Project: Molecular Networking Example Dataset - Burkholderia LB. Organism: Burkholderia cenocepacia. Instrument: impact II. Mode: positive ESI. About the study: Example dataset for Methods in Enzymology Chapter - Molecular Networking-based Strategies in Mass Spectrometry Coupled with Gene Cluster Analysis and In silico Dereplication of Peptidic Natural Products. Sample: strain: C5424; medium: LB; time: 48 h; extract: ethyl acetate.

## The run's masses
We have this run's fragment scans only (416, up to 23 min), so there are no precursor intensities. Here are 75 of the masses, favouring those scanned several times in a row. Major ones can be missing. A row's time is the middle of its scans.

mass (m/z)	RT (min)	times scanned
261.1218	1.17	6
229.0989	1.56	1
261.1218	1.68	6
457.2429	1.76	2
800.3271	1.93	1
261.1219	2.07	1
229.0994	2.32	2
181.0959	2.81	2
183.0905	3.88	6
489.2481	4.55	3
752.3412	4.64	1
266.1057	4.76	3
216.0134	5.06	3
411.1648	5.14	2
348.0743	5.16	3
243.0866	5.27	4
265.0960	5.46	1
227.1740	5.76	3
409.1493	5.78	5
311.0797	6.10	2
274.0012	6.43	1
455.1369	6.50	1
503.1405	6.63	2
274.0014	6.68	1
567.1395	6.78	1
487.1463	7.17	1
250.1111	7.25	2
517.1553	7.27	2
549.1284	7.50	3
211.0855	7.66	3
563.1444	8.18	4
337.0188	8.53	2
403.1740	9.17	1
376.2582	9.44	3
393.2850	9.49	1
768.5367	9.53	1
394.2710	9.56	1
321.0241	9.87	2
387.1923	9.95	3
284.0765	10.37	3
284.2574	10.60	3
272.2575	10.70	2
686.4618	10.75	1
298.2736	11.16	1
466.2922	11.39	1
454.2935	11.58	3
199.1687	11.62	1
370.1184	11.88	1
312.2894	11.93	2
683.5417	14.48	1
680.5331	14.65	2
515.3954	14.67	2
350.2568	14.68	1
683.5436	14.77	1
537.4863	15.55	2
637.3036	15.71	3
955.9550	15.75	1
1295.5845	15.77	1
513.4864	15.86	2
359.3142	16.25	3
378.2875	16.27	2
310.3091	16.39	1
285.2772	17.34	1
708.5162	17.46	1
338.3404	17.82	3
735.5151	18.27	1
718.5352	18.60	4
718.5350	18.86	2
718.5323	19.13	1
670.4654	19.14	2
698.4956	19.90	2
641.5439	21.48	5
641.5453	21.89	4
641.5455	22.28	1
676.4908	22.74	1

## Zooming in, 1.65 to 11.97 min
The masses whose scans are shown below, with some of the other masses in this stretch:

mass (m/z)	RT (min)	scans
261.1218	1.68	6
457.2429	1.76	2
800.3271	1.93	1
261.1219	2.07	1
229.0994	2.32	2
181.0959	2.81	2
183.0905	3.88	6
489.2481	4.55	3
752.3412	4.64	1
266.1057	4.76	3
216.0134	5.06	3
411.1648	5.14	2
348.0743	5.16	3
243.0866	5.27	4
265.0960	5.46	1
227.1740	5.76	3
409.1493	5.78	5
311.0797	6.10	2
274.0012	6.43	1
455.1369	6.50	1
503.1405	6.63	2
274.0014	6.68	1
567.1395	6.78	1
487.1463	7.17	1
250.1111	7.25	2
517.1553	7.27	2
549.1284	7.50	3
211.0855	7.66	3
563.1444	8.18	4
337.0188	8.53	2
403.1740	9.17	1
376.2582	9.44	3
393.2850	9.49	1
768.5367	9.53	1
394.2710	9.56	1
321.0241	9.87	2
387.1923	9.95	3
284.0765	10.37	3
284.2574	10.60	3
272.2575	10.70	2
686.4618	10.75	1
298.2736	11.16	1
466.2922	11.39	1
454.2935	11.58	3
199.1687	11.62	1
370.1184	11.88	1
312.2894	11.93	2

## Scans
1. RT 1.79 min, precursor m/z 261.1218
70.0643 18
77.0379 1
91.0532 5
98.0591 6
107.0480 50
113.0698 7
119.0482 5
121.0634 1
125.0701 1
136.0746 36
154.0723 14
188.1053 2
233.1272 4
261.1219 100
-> Level 2: cyclo(tyrosyl-prolyl) | C14H16N2O3 | [M+H]+ | O=C1C(Cc2ccc(O)cc2)N=C(O)C2CCCN12. Class: Organic acids and derivatives / Carboxylic acids and derivatives.
Peak assignments: 70.0643: C4H8N+ pyrrolinium (proline/pyrrolidine immonium); 91.0532: C7H7+ benzyl/tropylium; 98.0591: C5H8NO+ (C9H9NO2 lost); 107.0480: C7H7O+ hydroxybenzyl; 113.0698: C5H9N2O+ (C9H8O2 lost); 119.0482: C8H7O+ (C6H10N2O2 lost); 125.0701: C6H9N2O+ (C8H8O2 lost); 136.0746: C8H10NO+ tyrosine immonium; 154.0723: C7H10N2O2+•; 188.1053: C12H14NO+ (C2H3NO2 lost); 233.1272: C13H17N2O2+ (CO lost); 261.1219: C14H17N2O3+ precursor

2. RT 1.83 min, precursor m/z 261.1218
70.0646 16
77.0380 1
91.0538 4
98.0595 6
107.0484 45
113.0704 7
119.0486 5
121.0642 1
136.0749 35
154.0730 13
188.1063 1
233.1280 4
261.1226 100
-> [M+H]+, C14H16N2O3, C1(O)=NC(Cc2ccc(O)cc2)C(=O)N2CCCC12, cyclo(tyrosyl-prolyl) [level 2] Isomers are not excluded. Class: Organic acids and derivatives > Carboxylic acids and derivatives.
Peak assignments: 70.0646: C4H8N+ pyrrolinium (proline/pyrrolidine immonium); 91.0538: C7H7+ benzyl/tropylium; 98.0595: C5H8NO+ (C9H9NO2 lost); 107.0484: C7H7O+ hydroxybenzyl; 113.0704: C5H9N2O+ (C9H8O2 lost); 119.0486: C8H7O+ (C6H10N2O2 lost); 136.0749: C8H10NO+ tyrosine immonium; 154.0730: C7H10N2O2+•; 188.1063: C12H14NO+ (C2H3NO2 lost); 233.1280: C13H17N2O2+ (CO lost); 261.1226: C14H17N2O3+ precursor

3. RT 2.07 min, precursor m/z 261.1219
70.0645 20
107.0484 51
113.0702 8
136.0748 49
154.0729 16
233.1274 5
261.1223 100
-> Neutral formula C14H16N2O3 ([M+H]+); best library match cyclo(tyrosyl-prolyl), SMILES O=C1C(Cc2ccc(O)cc2)N=C(O)C2CCCN12. Compound class: Organic acids and derivatives > Carboxylic acids and derivatives.
Peak assignments: 70.0645: C4H8N+ pyrrolinium (proline/pyrrolidine immonium); 107.0484: C7H7O+ hydroxybenzyl; 113.0702: C5H9N2O+ (C9H8O2 lost); 136.0748: C8H10NO+ tyrosine immonium; 154.0729: C7H10N2O2+•; 233.1274: C13H17N2O2+ (CO lost); 261.1223: C14H17N2O3+ precursor

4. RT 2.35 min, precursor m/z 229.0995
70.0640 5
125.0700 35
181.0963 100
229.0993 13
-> Likely formula C10H16N2O2S ([M+H]+, ion C10H17N2O2S+).
Possible structures for C10H16N2O2S [M+H]+ (probability): cyclo(methionylpropyl), CSCCC1NC(=O)C2CCCN2C1=O (0.56); none of these (0.44)
Peak assignments: 70.0640: C4H8N+ (C6H9NO2S lost); 125.0700: C6H9N2O+ (C4H8OS lost); 181.0963: C9H13N2O2+ (CH4S lost); 229.0993: C10H17N2O2S+ precursor

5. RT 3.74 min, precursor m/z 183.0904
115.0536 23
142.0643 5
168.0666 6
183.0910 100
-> Harman, Cc1nccc2c1[nH]c1ccccc12; C12H10N2, [M+H]+. No standard was run. Class: Harmala alkaloids.
Possible structures for C12H10N2 [M+H]+ (probability): Harman, Cc1nccc2c1[nH]c1ccccc12 (0.92); none of these (0.08)
Peak assignments: 115.0536: C9H7+ (C3H4N2 lost); 142.0643: C10H8N+ (C2H3N lost); 168.0666: C11H8N2+•; 183.0910: C12H11N2+ precursor

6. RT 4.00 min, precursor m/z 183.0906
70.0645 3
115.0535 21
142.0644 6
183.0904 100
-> Likely formula C12H10N2 ([M+H]+, ion C12H11N2+).
Possible structures for C12H10N2 [M+H]+ (probability): Harman, Cc1nccc2c1[nH]c1ccccc12 (0.44); Marinoquinoline A, Cc1nc2ccccc2c2cc[nH]c12 (0.07); none of these (0.49)
Peak assignments: 115.0535: C9H7+ (C3H4N2 lost); 142.0644: C10H8N+ (C2H3N lost); 183.0904: C12H11N2+ precursor

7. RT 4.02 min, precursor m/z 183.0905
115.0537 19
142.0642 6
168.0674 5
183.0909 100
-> Ion formula C12H11N2+; adduct and structure open. Class: Harmala alkaloids.
Peak assignments: 115.0537: C9H7+ (C3H4N2 lost); 142.0642: C10H8N+ (C2H3N lost); 168.0674: C11H8N2+•; 183.0909: C12H11N2+ precursor

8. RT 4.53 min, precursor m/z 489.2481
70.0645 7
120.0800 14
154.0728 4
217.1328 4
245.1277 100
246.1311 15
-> Ion formula C28H33N4O4+; adduct and structure open. Class: Carboxylic acids and derivatives.
Peak assignments: 70.0645: C4H8N+; 120.0800: C8H10N+; 217.1328: C13H17N2O+; 245.1277: C14H17N2O2+

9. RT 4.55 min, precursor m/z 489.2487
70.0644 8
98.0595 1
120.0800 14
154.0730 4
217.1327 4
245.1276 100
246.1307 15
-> Ion formula C28H33N4O4+; adduct and structure open. Class: Carboxylic acids and derivatives.
Peak assignments: 70.0644: C4H8N+; 120.0800: C8H10N+; 245.1276: C14H17N2O2+

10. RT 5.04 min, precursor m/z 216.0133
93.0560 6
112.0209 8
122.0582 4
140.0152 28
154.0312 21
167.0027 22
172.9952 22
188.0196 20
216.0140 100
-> Formula C8H9NO2S2 ([M+H]+), rings plus double bonds: 5. No structure assigned.
Peak assignments: 93.0560: C6H7N+•; 112.0209: C5H6NS+ (C3H4O2S lost); 122.0582: C7H8NO+ (CH2OS2 lost); 140.0152: C6H6NOS+ (C2H4OS lost); 154.0312: C7H8NOS+ (CH2OS lost); 167.0027: C7H5NO2S+•; 172.9952: C6H7NOS2+•; 188.0196: C7H10NOS2+ (CO lost); 216.0140: C8H10NO2S2+ precursor

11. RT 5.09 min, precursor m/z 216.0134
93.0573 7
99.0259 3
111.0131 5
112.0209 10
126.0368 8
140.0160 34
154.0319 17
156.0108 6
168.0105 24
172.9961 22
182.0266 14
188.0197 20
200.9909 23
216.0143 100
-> Ion formula probably C8H10NO2S2+. This spectrum alone may not be enough to confirm it.
Peak assignments: 93.0573: C6H7N+•; 99.0259: C5H7S+ (C3H3NO2S lost); 111.0131: C5H5NS+•; 112.0209: C5H6NS+ (C3H4O2S lost); 126.0368: C6H8NS+ (C2H2O2S lost); 140.0160: C6H6NOS+ (C2H4OS lost); 154.0319: C7H8NOS+ (CH2OS lost); 156.0108: C6H6NO2S+ (C2H4S lost); 168.0105: C7H6NO2S+ (CH4S lost); 172.9961: C6H7NOS2+•; 182.0266: C8H8NO2S+ (H2S lost); 188.0197: C7H10NOS2+ (CO lost); 200.9909: C7H7NO2S2+•; 216.0143: C8H10NO2S2+ precursor

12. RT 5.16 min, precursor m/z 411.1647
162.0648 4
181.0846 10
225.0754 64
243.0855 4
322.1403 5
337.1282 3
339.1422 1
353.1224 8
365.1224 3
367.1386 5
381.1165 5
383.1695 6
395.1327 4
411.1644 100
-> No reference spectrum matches. Formula candidates: C20H27O9+, score 0.51; C21H23N4O5+, score 0.24. The first would be C20H26O9 as [M+H]+. Assuming C20H27O9+: fragment formulas: 395.1327 C19H23O9+, 383.1695 C19H27O8+, 381.1165 C18H21O9+, 367.1386 C18H23O8+, 365.1224 C18H21O8+, 353.1224 C17H21O8+, 337.1282 C17H21O7+, 243.0855 C11H15O6+, 225.0754 C11H13O5+, 181.0846 C10H13O3+.

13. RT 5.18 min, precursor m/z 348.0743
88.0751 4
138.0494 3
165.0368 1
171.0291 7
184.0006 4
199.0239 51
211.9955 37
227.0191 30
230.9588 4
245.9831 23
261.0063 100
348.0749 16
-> Ion formula probably C14H22NO3S3+.
Peak assignments: 88.0751: C4H10NO+; 171.0291: C8H11S2+ (C6H11NO3S lost); 199.0239: C9H11OS2+ (C5H11NO2S lost); 211.9955: C9H8O2S2+•; 227.0191: C10H11O2S2+ (C4H11NOS lost); 245.9831: C9H10O2S3+•; 261.0063: C10H13O2S3+ (C4H9NO lost); 348.0749: C14H22NO3S3+ precursor

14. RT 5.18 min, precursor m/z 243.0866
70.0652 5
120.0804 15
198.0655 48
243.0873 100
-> Likely formula C12H10N4O2 ([M+H]+, ion C12H11N4O2+).
Peak assignments: 198.0655: C11H8N3O+ (CH3NO lost); 243.0873: C12H11N4O2+ precursor

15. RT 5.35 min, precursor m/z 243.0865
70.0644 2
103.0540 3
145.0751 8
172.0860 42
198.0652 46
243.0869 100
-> lumichrome, Cc1cc2nc3[nH]c(=O)[nH]c(=O)c3nc2cc1C; C12H10N4O2, [M+H]+. No standard was run. Class: Pteridines and derivatives.
Possible structures for C12H10N4O2 [M+H]+ (probability): lumichrome, Cc1cc2nc3[nH]c(=O)[nH]c(=O)c3nc2cc1C (0.94); none of these (0.06)
Peak assignments: 103.0540: C8H7+ (C4H4N4O2 lost); 145.0751: C9H9N2+ (C3H2N2O2 lost); 172.0860: C10H10N3+ (C2HNO2 lost); 198.0652: C11H8N3O+ (CH3NO lost); 243.0869: C12H11N4O2+ precursor

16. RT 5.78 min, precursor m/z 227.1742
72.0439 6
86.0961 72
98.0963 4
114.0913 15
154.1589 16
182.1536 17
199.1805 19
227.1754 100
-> Ion formula C12H23N2O2+; adduct and structure open. Class: Carboxylic acids and derivatives.
Peak assignments: 72.0439: C3H6NO+ (C9H17NO lost); 86.0961: C5H12N+ (C7H11NO2 lost); 98.0963: C6H12N+ (C6H11NO2 lost); 114.0913: C6H12NO+ (C6H11NO lost); 154.1589: C10H20N+ (C2H3NO2 lost); 182.1536: C11H20NO+ (CH3NO lost); 199.1805: C11H23N2O+ (CO lost); 227.1754: C12H23N2O2+ precursor

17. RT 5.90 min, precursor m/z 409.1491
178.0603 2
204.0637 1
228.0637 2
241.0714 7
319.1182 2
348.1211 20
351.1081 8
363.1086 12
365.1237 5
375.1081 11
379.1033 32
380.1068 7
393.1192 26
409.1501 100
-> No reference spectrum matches. Formula candidates: C21H21N4O5+, score 0.26. Mass differences fit C2H6O to 363.1086.

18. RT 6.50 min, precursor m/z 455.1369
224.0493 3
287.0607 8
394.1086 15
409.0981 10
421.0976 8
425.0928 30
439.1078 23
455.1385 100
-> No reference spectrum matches. Formula candidates: C17H27O14+, score 0.61. The first would be C17H26O14 as [M+H]+. Assuming C17H27O14+: peaks explained: 439.1078 C16H23O14+, 425.0928 C15H21O14+, 421.0976 C16H21O13+, 409.0981 C15H21O13+, 287.0607 C8H15O11+.

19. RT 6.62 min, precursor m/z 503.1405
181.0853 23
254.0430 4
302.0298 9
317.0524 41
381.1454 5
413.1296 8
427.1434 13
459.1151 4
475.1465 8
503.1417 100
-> Ion formula probably C23H27N4O5S2+.
Peak assignments: 181.0853: C10H13O3+; 254.0430: C14H8NO4+; 302.0298: C15H12NO2S2+; 459.1151: C21H23N4O4S2+ (C2H4O lost); 475.1465: C22H27N4O4S2+ (CO lost); 503.1417: C23H27N4O5S2+ precursor

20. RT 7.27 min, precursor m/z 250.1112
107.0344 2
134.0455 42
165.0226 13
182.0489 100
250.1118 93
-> Likely formula C11H15N5S ([M+H]+, ion C11H16N5S+). Class: Imidazopyrimidines.
Possible structures for C11H15N5S [M+H]+ (probability): N-(3-methylbut-2-enyl)-2-methylsulfanyl-7H-purin-6-amine, CSc1nc(NCC=C(C)C)c2[nH]cnc2n1 (0.34); none of these (0.66)
Peak assignments: 134.0455: C5H4N5+ (C6H12S lost); 165.0226: C6H5N4S+ (C5H11N lost); 182.0489: C6H8N5S+ (C5H8 lost); 250.1118: C11H16N5S+ precursor

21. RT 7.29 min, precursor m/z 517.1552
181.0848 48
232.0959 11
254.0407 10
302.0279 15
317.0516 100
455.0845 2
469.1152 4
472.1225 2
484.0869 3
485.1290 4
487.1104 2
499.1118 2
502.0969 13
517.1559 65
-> Ion formula probably C24H29N4O5S2+.
Peak assignments: 181.0848: C10H13O3+; 232.0959: C13H14NO3+; 254.0407: C10H12N3OS2+; 302.0279: C15H12NO2S2+; 517.1559: C24H29N4O5S2+ precursor

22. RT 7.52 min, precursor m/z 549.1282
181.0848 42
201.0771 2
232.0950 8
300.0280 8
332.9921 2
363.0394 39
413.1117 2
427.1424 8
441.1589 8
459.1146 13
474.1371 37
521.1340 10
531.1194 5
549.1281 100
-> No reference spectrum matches. No confident formula. Mass differences fit H2O to 531.1194, CO to 521.1340.

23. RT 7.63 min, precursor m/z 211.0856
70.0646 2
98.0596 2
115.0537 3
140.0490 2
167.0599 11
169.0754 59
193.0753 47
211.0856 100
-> 1-acetyl beta carboline, CC(=O)c1nccc2c1[nH]c1ccccc12; C13H10N2O, [M+H]+. No standard was run. Class: Harmala alkaloids.
Possible structures for C13H10N2O [M+H]+ (probability): 1-acetyl beta carboline, CC(=O)c1nccc2c1[nH]c1ccccc12 (0.93); none of these (0.07)
Peak assignments: 115.0537: C9H7+ (C4H4N2O lost); 167.0599: C11H7N2+ (C2H4O lost); 169.0754: C11H9N2+ (C2H2O lost); 193.0753: C13H9N2+ (H2O lost); 211.0856: C13H11N2O+ precursor

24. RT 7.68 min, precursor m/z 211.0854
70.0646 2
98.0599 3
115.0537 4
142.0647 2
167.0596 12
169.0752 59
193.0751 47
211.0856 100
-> 1-acetyl beta carboline, CC(=O)c1nccc2c1[nH]c1ccccc12; C13H10N2O, [M+H]+. No standard was run. Class: Harmala alkaloids.
Possible structures for C13H10N2O [M+H]+ (probability): 1-acetyl beta carboline, CC(=O)c1nccc2c1[nH]c1ccccc12 (0.93); none of these (0.07)
Peak assignments: 115.0537: C9H7+ (C4H4N2O lost); 167.0596: C11H7N2+ (C2H4O lost); 169.0752: C11H9N2+ (C2H2O lost); 193.0751: C13H9N2+ (H2O lost); 211.0856: C13H11N2O+ precursor

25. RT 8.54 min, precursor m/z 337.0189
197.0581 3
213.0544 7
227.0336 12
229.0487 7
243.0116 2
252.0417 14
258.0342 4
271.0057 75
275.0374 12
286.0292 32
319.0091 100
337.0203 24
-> Likely formula C15H12O5S2 ([M+H]+, ion C15H13O5S2+).
Peak assignments: 213.0544: C13H9O3+ (C2H4O2S2 lost); 227.0336: C13H7O4+ (C2H6OS2 lost); 229.0487: C13H9O4+ (C2H4OS2 lost); 275.0374: C14H11O4S+ (CH2OS lost); 286.0292: C15H10O4S+•; 319.0091: C15H11O4S2+ (H2O lost); 337.0203: C15H13O5S2+ precursor

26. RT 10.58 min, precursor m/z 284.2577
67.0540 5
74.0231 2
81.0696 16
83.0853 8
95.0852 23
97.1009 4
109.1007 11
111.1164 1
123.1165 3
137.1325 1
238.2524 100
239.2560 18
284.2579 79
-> Likely formula C17H33NO2 ([M+H]+, ion C17H34NO2+).
Possible structures for C17H33NO2 [M+H]+ (probability): CCCCCCCCCCCC1CCCC(C(=O)O)N1 (in silico) (0.09); CCCCCCC=CCCCCCCCC(N)C(=O)O (in silico) (0.08); 5-dodecylpyrrolidine-2-carboxylic acid, CCCCCCCCCCCCC1CCC(C(=O)O)N1 (0.08); none of these (0.75)
Peak assignments: 67.0540: C5H7+; 81.0696: C6H9+; 83.0853: C6H11+; 95.0852: C7H11+ (C10H23NO2 lost); 97.1009: C7H13+ (C10H21NO2 lost); 109.1007: C8H13+ (C9H21NO2 lost); 238.2524: C16H32N+ (CH2O2 lost); 284.2579: C17H34NO2+ precursor

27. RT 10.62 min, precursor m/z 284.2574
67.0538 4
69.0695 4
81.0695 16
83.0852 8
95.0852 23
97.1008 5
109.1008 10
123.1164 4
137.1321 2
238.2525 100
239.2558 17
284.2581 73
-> Likely formula C17H33NO2 ([M+H]+, ion C17H34NO2+).
Possible structures for C17H33NO2 [M+H]+ (probability): CCCCCCCCCCCC1CCCC(C(=O)O)N1 (in silico) (0.09); CCCCCCC=CCCCCCCCC(N)C(=O)O (in silico) (0.08); 5-dodecylpyrrolidine-2-carboxylic acid, CCCCCCCCCCCCC1CCC(C(=O)O)N1 (0.08); none of these (0.75)
Peak assignments: 81.0695: C6H9+; 83.0852: C6H11+; 95.0852: C7H11+ (C10H23NO2 lost); 97.1008: C7H13+ (C10H21NO2 lost); 109.1008: C8H13+ (C9H21NO2 lost); 238.2525: C16H32N+ (CH2O2 lost); 284.2581: C17H34NO2+ precursor

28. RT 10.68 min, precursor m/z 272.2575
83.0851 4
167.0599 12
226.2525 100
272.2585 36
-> Ion formula C16H34NO2+; adduct and structure open. Class: Carboxylic acids and derivatives.
Peak assignments: 226.2525: C15H32N+ (CH2O2 lost); 272.2585: C16H34NO2+ precursor

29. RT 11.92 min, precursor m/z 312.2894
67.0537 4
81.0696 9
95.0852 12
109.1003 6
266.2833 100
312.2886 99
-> Likely formula C19H37NO2 ([M+H]+, ion C19H38NO2+). Class: Carboxylic acids and derivatives.
Peak assignments: 67.0537: C5H7+; 81.0696: C6H9+; 95.0852: C7H11+; 109.1003: C8H13+; 266.2833: C18H36N+ (CH2O2 lost); 312.2886: C19H38NO2+ precursor

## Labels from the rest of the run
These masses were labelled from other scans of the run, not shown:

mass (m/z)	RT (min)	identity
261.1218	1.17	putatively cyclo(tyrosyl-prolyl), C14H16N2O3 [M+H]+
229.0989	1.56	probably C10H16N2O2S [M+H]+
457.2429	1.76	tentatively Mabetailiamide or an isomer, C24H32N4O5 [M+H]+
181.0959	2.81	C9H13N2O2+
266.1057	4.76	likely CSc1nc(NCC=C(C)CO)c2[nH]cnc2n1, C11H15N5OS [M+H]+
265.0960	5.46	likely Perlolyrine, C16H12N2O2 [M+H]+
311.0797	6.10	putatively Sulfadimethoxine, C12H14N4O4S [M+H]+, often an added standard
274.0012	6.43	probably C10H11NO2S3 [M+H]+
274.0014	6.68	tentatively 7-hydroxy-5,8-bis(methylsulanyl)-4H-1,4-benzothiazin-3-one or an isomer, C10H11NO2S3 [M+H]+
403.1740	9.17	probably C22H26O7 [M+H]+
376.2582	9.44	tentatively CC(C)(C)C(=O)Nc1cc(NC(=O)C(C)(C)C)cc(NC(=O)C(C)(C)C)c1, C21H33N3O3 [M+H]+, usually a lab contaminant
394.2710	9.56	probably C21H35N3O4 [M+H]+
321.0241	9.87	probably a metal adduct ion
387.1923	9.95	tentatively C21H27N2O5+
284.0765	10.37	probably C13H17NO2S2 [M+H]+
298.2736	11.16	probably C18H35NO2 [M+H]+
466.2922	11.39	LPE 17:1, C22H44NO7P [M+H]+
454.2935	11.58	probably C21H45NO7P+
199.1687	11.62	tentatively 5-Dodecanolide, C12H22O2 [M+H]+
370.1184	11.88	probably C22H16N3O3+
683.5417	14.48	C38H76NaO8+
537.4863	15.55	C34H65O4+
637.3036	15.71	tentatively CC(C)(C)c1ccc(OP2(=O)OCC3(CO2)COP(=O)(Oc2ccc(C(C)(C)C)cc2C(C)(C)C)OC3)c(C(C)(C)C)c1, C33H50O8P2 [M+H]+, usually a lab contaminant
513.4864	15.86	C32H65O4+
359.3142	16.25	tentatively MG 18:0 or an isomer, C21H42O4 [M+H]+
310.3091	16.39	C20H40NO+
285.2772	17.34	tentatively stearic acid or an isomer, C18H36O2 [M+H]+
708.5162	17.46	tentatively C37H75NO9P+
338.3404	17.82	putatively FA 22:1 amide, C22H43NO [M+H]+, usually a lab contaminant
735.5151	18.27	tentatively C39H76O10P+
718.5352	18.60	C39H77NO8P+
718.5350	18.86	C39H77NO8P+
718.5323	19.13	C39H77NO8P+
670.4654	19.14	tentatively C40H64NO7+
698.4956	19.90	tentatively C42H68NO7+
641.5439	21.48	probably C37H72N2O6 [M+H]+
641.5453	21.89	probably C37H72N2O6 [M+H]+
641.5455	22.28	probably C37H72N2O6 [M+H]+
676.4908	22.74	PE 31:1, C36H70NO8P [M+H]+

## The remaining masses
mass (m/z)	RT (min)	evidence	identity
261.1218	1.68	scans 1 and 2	putatively cyclo(tyrosyl-prolyl), C14H16N2O3 [M+H]+
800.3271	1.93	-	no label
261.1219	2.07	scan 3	putatively cyclo(tyrosyl-prolyl), C14H16N2O3 [M+H]+
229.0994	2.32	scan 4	probably C10H16N2O2S [M+H]+
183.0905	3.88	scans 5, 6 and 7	Harman, C12H10N2 [M+H]+
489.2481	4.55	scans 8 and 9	C28H33N4O4+
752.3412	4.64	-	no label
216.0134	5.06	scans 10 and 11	probably C8H9NO2S2 [M+H]+
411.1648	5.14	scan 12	no label
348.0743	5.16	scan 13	tentatively C14H22NO3S3+
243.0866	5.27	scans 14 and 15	lumichrome, C12H10N4O2 [M+H]+
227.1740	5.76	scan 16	C12H23N2O2+
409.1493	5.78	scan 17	no label
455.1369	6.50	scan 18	no label
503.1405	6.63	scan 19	tentatively C23H27N4O5S2+
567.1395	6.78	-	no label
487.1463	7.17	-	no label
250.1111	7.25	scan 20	probably C11H15N5S [M+H]+
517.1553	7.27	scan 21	tentatively C24H29N4O5S2+
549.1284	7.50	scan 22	no label
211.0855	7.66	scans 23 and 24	1-acetyl beta carboline, C13H10N2O [M+H]+
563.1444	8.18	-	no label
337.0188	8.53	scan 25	probably C15H12O5S2 [M+H]+
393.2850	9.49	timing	probably [M+NH4]+ of the molecule that gives 376.2582 (C21H33N3O3), usually a lab contaminant
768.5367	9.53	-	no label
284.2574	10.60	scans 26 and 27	probably C17H33NO2 [M+H]+
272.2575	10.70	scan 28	C16H34NO2+
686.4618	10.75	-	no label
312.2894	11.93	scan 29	probably C19H37NO2 [M+H]+
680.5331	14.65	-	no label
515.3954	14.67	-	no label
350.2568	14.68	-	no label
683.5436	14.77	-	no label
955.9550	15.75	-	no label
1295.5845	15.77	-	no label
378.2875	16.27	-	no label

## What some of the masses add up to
- At 9.44 min, 2 masses probably come from one molecule, tentatively CC(C)(C)C(=O)Nc1cc(NC(=O)C(C)(C)C)cc(NC(=O)C(C)(C)C)c1 (C21H33N3O3), usually a lab contaminant: 376.2582 [M+H]+ and 393.2850 [M+NH4]+.